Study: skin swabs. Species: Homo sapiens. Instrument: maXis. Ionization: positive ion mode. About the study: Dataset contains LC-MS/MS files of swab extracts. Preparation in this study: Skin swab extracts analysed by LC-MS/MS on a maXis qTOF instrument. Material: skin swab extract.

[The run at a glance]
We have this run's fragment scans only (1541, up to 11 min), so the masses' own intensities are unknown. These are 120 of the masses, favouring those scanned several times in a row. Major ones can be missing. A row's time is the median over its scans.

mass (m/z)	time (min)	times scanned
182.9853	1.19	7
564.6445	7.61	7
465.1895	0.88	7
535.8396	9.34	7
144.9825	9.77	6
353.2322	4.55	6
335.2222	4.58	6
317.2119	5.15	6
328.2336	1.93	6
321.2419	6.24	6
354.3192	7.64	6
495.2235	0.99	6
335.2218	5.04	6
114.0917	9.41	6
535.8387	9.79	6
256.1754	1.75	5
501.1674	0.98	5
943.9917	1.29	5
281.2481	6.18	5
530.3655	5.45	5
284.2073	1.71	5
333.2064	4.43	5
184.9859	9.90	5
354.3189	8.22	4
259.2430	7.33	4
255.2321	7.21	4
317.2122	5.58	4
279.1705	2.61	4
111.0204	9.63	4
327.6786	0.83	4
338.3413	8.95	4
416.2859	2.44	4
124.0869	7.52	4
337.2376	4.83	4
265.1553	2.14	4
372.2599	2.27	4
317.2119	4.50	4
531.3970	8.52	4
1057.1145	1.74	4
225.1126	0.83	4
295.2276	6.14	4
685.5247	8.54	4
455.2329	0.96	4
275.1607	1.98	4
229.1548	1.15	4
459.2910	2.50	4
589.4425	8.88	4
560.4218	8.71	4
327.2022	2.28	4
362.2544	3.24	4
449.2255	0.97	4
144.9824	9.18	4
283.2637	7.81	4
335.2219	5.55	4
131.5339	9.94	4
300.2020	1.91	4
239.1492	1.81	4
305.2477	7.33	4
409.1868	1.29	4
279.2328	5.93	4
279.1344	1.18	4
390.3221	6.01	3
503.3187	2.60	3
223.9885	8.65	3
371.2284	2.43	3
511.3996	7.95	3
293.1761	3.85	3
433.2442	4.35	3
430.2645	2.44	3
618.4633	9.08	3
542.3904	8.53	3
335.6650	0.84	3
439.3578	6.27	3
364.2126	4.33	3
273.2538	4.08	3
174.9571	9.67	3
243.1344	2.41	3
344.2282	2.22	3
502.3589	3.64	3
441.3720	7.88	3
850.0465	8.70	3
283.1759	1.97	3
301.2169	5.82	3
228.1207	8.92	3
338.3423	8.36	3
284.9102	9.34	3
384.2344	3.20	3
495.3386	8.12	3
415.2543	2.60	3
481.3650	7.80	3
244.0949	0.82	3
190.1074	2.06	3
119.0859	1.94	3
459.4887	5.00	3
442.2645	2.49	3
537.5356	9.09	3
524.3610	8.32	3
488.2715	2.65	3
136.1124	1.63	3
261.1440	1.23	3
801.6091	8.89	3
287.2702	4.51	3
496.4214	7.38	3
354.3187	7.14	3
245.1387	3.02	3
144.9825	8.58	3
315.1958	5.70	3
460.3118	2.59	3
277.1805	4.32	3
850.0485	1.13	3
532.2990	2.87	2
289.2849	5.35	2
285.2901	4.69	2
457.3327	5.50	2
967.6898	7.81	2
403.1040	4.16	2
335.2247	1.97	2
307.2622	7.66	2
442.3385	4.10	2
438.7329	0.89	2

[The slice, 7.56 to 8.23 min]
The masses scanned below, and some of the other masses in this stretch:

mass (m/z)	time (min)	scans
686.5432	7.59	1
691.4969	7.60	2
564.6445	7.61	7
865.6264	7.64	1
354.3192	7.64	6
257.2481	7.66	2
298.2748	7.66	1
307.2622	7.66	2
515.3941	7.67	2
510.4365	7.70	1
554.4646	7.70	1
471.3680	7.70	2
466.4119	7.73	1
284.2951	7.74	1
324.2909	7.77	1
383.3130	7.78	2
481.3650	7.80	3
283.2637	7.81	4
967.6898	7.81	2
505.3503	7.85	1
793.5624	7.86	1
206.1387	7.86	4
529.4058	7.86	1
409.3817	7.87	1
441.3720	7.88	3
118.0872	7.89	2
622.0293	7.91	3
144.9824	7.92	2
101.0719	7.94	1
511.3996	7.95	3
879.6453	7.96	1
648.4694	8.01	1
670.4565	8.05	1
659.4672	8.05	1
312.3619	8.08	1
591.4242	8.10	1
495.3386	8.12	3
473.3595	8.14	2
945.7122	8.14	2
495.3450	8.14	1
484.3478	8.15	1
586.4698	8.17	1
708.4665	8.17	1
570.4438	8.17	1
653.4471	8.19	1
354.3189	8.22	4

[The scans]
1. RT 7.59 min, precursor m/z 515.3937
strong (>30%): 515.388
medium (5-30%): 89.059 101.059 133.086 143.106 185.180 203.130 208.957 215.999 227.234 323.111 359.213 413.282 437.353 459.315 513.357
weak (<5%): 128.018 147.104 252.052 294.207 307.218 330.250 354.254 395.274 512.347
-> Tentative composition C27H56NaO7+. This ion alone may not settle the call.

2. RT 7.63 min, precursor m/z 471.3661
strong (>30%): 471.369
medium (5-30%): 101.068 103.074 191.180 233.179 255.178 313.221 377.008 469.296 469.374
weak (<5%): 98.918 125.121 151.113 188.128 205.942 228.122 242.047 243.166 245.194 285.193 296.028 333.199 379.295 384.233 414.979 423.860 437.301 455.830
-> Tentative composition C25H52NaO6+. This ion alone may not settle the call.

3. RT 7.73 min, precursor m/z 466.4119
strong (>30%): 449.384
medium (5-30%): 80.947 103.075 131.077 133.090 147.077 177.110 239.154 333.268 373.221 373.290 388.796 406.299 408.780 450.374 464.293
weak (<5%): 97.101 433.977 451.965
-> [M+NH4]+ of C25H52O6; a weak lead is CCCCCCCCCCCCCCCOCCOCCOCCOCCOCCO or something close to it. A better scan would help confirm this. Estimated probability 0.51.
Fragment ions: 97.101 = C7H13+; 103.075 = C5H11O2+; 449.384 = C25H53O6+ loss of NH3

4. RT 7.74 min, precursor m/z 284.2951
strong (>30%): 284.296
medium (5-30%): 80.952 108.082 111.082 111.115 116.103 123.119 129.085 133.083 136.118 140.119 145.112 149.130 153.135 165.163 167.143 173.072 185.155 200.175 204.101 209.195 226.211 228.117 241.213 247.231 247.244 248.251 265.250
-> Tentative composition C18H38NO+.

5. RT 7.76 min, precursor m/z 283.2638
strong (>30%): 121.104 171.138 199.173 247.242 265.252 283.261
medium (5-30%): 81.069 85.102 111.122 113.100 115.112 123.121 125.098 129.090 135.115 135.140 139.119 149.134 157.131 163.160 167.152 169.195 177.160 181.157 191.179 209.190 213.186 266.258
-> The ion is C18H35O2+. Estimated probability 0.98.
Fragment ions: 81.069 = C6H9+; 85.102 = C6H13+ loss of C12H22O2; 115.112 = C7H15O+ loss of C11H20O; 125.098 = C8H13O+ loss of C10H22O; 129.090 = C7H13O2+ loss of C11H22; 135.115 = C10H15+; 149.134 = C11H17+; 169.195 = C12H25+ loss of C6H10O2; 171.138 = C10H19O2+ loss of C8H16; 181.157 = C12H21O+ loss of C6H14O; 209.190 = C14H25O+ loss of C4H10O; 213.186 = C13H25O2+ loss of C5H10; 247.242 = C18H31+ loss of 2 H2O; 265.252 = C18H33O+ loss of H2O; 283.261 = C18H35O2+ (precursor)

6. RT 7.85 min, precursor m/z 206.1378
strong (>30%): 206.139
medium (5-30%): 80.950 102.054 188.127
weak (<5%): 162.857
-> [M+H]+ of C9H19NO4; a weak lead is Dexpanthenol, CC(C)(CO)C(O)C(=O)NCCCO or something close to it. Estimated probability 0.53.
Possible structures for C9H19NO4 [M+H]+ (probability): Dexpanthenol, CC(C)(CO)C(O)C(=O)NCCCO (0.43); something else (0.57)
Fragment ions: 102.054 = C4H8NO2+ loss of C5H12O2; 188.127 = C9H18NO3+ loss of H2O; 206.139 = C9H20NO4+ (precursor)

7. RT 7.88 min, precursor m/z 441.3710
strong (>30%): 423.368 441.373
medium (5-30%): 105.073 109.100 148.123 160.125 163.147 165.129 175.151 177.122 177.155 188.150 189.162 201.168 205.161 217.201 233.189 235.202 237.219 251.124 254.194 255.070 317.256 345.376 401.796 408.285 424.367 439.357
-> Tentative composition C30H49O2+. Some main peaks are unassigned, so the spectrum may be mixed.

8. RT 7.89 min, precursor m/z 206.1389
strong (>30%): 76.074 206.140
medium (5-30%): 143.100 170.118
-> Likely Dexpanthenol, CC(C)(CO)C(O)C(=O)NCCCO or a close isomer (C9H19NO4, [M+H]+). Estimated probability 0.78.
Possible structures for C9H19NO4 [M+H]+ (probability): Dexpanthenol, CC(C)(CO)C(O)C(=O)NCCCO (0.30); 2,4-dihydroxy-N-(3-hydroxypropyl)-2,3-dimethylbutanamide, CC(CO)C(C)(O)C(=O)NCCCO (0.05); something else (0.65)
Fragment ions: 76.074 = C3H10NO+ loss of C6H10O3; 170.118 = C9H16NO2+ loss of 2 H2O; 206.140 = C9H20NO4+ (precursor)

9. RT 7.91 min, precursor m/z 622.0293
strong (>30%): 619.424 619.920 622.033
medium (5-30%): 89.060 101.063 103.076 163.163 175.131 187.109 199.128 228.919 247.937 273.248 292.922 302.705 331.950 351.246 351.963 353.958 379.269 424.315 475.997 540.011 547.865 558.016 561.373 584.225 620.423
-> Losses from the precursor: CH2O2 + H2O to 558.016. Low-mass fragments fit 89.060 C4H9O2+. Commonly read as 89.060 (polyethylene glycol unit), though other structures fit.

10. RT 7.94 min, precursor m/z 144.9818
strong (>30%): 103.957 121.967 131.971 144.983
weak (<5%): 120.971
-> Tentative composition C5H2N2NaS+. A better scan would help confirm this. Some main peaks are unassigned, so the spectrum may be mixed.

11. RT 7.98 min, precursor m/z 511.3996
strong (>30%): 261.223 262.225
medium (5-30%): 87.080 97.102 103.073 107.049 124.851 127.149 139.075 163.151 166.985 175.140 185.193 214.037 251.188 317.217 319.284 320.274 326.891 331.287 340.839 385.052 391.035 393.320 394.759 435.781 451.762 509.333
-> Low-mass fragments fit 127.149 C9H19+, 97.102 C7H13+.

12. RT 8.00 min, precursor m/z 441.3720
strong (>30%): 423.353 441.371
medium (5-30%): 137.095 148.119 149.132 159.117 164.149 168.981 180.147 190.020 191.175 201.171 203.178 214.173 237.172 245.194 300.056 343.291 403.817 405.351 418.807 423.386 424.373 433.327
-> Tentative composition C30H49O2+. A better scan would help confirm this. Some main peaks are unassigned, so the spectrum may be mixed.

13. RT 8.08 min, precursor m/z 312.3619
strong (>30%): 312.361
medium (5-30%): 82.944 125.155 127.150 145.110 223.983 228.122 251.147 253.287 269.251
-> Tentative composition C21H46N+.

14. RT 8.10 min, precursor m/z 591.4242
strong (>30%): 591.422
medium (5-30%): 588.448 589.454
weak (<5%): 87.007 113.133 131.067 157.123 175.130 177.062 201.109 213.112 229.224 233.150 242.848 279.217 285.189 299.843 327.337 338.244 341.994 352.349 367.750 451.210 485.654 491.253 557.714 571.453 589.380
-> Low-mass fragments fit 113.133 C8H17+, 87.007 C3H3O3+.

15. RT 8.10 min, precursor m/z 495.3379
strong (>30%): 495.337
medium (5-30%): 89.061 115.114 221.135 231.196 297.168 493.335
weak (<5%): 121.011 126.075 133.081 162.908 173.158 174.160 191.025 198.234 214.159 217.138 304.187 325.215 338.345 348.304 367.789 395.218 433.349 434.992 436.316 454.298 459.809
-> Low-mass fragments fit 174.160 C8H20N3O+, 89.061 C4H9O2+. Commonly read as 89.061 (polyethylene glycol unit), though other structures fit.

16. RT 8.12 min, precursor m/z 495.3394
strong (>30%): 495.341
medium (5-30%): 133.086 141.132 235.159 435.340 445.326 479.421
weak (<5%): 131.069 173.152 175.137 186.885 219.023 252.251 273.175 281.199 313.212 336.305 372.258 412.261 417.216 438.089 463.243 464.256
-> Tentative composition C30H48NaO4+. This ion alone may not settle the call.

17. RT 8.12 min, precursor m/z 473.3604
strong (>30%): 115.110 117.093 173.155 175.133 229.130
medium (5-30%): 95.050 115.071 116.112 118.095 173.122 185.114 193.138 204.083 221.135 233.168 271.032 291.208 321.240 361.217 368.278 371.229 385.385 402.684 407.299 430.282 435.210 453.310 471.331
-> Tentative composition C30H49O4+. A better scan would help confirm this. Some main peaks are unassigned, so the spectrum may be mixed.

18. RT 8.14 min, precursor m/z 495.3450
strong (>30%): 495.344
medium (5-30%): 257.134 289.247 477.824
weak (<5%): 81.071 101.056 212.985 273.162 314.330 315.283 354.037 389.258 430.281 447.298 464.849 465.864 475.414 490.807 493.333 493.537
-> Tentative composition C30H48NaO4+. This ion alone may not settle the call.

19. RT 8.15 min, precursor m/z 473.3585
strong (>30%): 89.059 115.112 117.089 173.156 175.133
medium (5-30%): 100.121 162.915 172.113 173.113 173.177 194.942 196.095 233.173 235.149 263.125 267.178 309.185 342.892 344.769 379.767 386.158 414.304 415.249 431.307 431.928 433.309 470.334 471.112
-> Tentative composition C30H49O4+. A better scan would help confirm this. Some main peaks are unassigned, so the spectrum may be mixed.

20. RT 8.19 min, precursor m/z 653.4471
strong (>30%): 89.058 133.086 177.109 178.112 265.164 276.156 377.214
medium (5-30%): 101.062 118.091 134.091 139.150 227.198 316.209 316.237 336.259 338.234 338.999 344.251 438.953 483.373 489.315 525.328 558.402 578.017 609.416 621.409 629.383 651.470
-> Tentative composition C33H65O12+.

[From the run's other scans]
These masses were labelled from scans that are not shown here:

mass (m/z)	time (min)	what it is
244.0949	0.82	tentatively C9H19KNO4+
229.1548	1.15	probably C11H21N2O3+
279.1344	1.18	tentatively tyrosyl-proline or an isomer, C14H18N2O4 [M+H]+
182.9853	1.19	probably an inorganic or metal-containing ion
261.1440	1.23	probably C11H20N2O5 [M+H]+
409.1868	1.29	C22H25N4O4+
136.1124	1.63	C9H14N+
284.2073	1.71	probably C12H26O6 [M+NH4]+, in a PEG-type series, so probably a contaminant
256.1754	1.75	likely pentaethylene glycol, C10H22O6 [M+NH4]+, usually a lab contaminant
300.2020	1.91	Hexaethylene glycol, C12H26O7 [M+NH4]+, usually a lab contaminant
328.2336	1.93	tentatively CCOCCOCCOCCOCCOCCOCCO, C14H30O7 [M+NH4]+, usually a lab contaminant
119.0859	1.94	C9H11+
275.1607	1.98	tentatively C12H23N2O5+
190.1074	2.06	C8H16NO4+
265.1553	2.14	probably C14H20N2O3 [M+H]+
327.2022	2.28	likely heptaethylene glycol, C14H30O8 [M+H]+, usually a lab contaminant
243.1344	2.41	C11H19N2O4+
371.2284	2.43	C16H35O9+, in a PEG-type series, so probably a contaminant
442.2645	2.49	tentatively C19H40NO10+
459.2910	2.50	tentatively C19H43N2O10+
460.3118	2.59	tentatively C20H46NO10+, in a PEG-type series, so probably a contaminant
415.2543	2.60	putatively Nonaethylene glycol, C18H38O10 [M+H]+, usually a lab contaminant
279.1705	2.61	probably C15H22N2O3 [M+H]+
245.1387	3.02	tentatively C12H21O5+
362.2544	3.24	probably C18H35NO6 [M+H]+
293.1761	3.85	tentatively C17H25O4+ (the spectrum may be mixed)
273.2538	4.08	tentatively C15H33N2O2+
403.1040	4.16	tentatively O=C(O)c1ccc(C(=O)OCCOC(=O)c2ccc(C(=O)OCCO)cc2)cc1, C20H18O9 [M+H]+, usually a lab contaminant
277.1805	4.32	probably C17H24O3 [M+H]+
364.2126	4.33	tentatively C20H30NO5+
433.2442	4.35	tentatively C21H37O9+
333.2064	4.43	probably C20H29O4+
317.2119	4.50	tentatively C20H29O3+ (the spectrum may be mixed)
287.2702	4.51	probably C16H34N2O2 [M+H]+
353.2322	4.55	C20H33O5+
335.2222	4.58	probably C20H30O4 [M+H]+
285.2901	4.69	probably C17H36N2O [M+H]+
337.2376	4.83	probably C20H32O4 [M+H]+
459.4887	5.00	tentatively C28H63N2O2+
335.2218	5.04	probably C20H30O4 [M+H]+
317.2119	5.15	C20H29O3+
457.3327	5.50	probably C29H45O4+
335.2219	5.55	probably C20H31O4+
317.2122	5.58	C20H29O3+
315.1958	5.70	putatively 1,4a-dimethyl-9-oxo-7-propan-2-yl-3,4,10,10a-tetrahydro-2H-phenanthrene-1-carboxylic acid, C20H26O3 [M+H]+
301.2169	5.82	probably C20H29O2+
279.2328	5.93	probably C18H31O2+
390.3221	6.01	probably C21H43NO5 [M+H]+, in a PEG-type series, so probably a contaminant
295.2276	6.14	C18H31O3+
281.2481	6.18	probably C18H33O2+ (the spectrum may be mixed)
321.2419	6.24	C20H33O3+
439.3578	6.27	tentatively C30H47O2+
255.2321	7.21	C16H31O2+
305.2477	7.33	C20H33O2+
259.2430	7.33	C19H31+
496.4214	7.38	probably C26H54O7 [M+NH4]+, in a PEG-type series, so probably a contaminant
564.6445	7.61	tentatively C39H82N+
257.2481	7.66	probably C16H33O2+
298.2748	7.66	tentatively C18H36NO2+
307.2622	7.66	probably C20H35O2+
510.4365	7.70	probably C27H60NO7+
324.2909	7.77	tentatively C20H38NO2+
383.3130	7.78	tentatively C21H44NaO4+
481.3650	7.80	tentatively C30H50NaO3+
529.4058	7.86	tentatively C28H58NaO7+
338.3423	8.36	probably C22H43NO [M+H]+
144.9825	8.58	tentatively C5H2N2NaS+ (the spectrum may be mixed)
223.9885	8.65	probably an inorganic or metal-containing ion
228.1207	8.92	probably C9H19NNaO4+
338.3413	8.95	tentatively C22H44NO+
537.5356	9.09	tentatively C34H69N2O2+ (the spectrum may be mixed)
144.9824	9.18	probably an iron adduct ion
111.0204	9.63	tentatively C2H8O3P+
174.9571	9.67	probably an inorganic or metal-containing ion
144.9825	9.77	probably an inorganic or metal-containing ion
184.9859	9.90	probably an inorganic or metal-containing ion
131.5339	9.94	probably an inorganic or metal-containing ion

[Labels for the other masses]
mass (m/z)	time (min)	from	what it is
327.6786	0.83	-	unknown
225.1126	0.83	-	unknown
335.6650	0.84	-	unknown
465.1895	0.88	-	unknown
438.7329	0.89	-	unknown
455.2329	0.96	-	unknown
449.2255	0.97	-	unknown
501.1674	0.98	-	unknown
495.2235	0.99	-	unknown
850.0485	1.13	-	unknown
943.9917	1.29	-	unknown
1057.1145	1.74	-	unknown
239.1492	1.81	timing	probably [M+H]+ of the molecule that gives 256.1754 (likely pentaethylene glycol), usually a lab contaminant
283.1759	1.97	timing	probably [M+H]+ of the molecule that gives 300.2020 (Hexaethylene glycol), usually a lab contaminant
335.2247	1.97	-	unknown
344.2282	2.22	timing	probably [M+NH4]+ of the molecule that gives 327.2022 (likely heptaethylene glycol), usually a lab contaminant
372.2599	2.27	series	probably an ethoxylated polymer, in a series with steps of C2H4O
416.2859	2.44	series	probably an ethoxylated polymer, in a series with steps of C2H4O
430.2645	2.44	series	probably an ethoxylated polymer, in a series with steps of C2H4O
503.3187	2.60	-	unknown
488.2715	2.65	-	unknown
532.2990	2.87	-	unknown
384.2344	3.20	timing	probably [M+Na]+ of the molecule that gives 362.2544 (C18H35NO6)
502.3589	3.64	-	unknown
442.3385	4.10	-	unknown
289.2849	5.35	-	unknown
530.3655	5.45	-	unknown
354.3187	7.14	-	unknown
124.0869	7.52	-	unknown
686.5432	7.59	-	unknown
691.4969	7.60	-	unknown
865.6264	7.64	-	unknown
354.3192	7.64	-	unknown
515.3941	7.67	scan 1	tentatively C27H56NaO7+
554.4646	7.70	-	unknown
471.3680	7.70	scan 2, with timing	probably [M+Na]+ of the molecule that gives 466.4119 (tentatively CCCCCCCCCCCCCCCOCCOCCOCCOCCOCCO or an isomer), usually a lab contaminant
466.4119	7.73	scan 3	tentatively CCCCCCCCCCCCCCCOCCOCCOCCOCCOCCO or an isomer, C25H52O6 [M+NH4]+, usually a lab contaminant
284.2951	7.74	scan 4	tentatively C18H38NO+
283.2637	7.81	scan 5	C18H35O2+
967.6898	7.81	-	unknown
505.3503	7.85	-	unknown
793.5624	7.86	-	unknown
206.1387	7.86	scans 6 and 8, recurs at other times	likely Dexpanthenol or an isomer, C9H19NO4 [M+H]+ (perhaps background, or a peak's tail)
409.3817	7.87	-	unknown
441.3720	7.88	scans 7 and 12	tentatively C30H49O2+ (the spectrum may be mixed)
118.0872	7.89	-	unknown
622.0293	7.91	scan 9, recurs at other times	unknown (perhaps background, or a peak's tail)
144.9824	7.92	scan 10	tentatively C5H2N2NaS+ (the spectrum may be mixed)
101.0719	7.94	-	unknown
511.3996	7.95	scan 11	unknown
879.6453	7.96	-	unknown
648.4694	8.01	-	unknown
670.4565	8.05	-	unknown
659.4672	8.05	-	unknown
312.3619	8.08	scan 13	tentatively C21H46N+
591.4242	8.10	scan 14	unknown
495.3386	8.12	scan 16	tentatively C30H48NaO4+
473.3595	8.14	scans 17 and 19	tentatively C30H49O4+ (the spectrum may be mixed)
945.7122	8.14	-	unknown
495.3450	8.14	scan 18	tentatively C30H48NaO4+
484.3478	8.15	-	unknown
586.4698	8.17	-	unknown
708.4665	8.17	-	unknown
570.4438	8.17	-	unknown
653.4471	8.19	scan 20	tentatively C33H65O12+
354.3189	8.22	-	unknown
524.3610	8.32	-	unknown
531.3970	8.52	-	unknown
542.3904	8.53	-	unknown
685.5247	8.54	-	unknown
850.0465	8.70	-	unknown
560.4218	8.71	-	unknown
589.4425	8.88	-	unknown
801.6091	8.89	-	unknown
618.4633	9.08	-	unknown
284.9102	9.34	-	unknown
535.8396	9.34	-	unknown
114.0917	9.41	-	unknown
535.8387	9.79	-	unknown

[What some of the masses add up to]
- At 1.75 min, 2 masses probably come from one molecule, likely pentaethylene glycol (C10H22O6), usually a lab contaminant: 256.1754 [M+NH4]+ and 239.1492 [M+H]+.
- At 1.91 min, 2 masses probably come from one molecule, Hexaethylene glycol (C12H26O7), usually a lab contaminant: 300.2020 [M+NH4]+ and 283.1759 [M+H]+.
- At 2.28 min, 2 masses probably come from one molecule, likely heptaethylene glycol (C14H30O8), usually a lab contaminant: 327.2022 [M+H]+ and 344.2282 [M+NH4]+.
- At 3.24 min, 2 masses probably come from one molecule, C18H35NO6: 362.2544 [M+H]+ and 384.2344 [M+Na]+.
- At 7.73 min, 2 masses probably come from one molecule, tentatively CCCCCCCCCCCCCCCOCCOCCOCCOCCOCCO or an isomer (C25H52O6), usually a lab contaminant: 466.4119 [M+NH4]+ and 471.3680 [M+Na]+.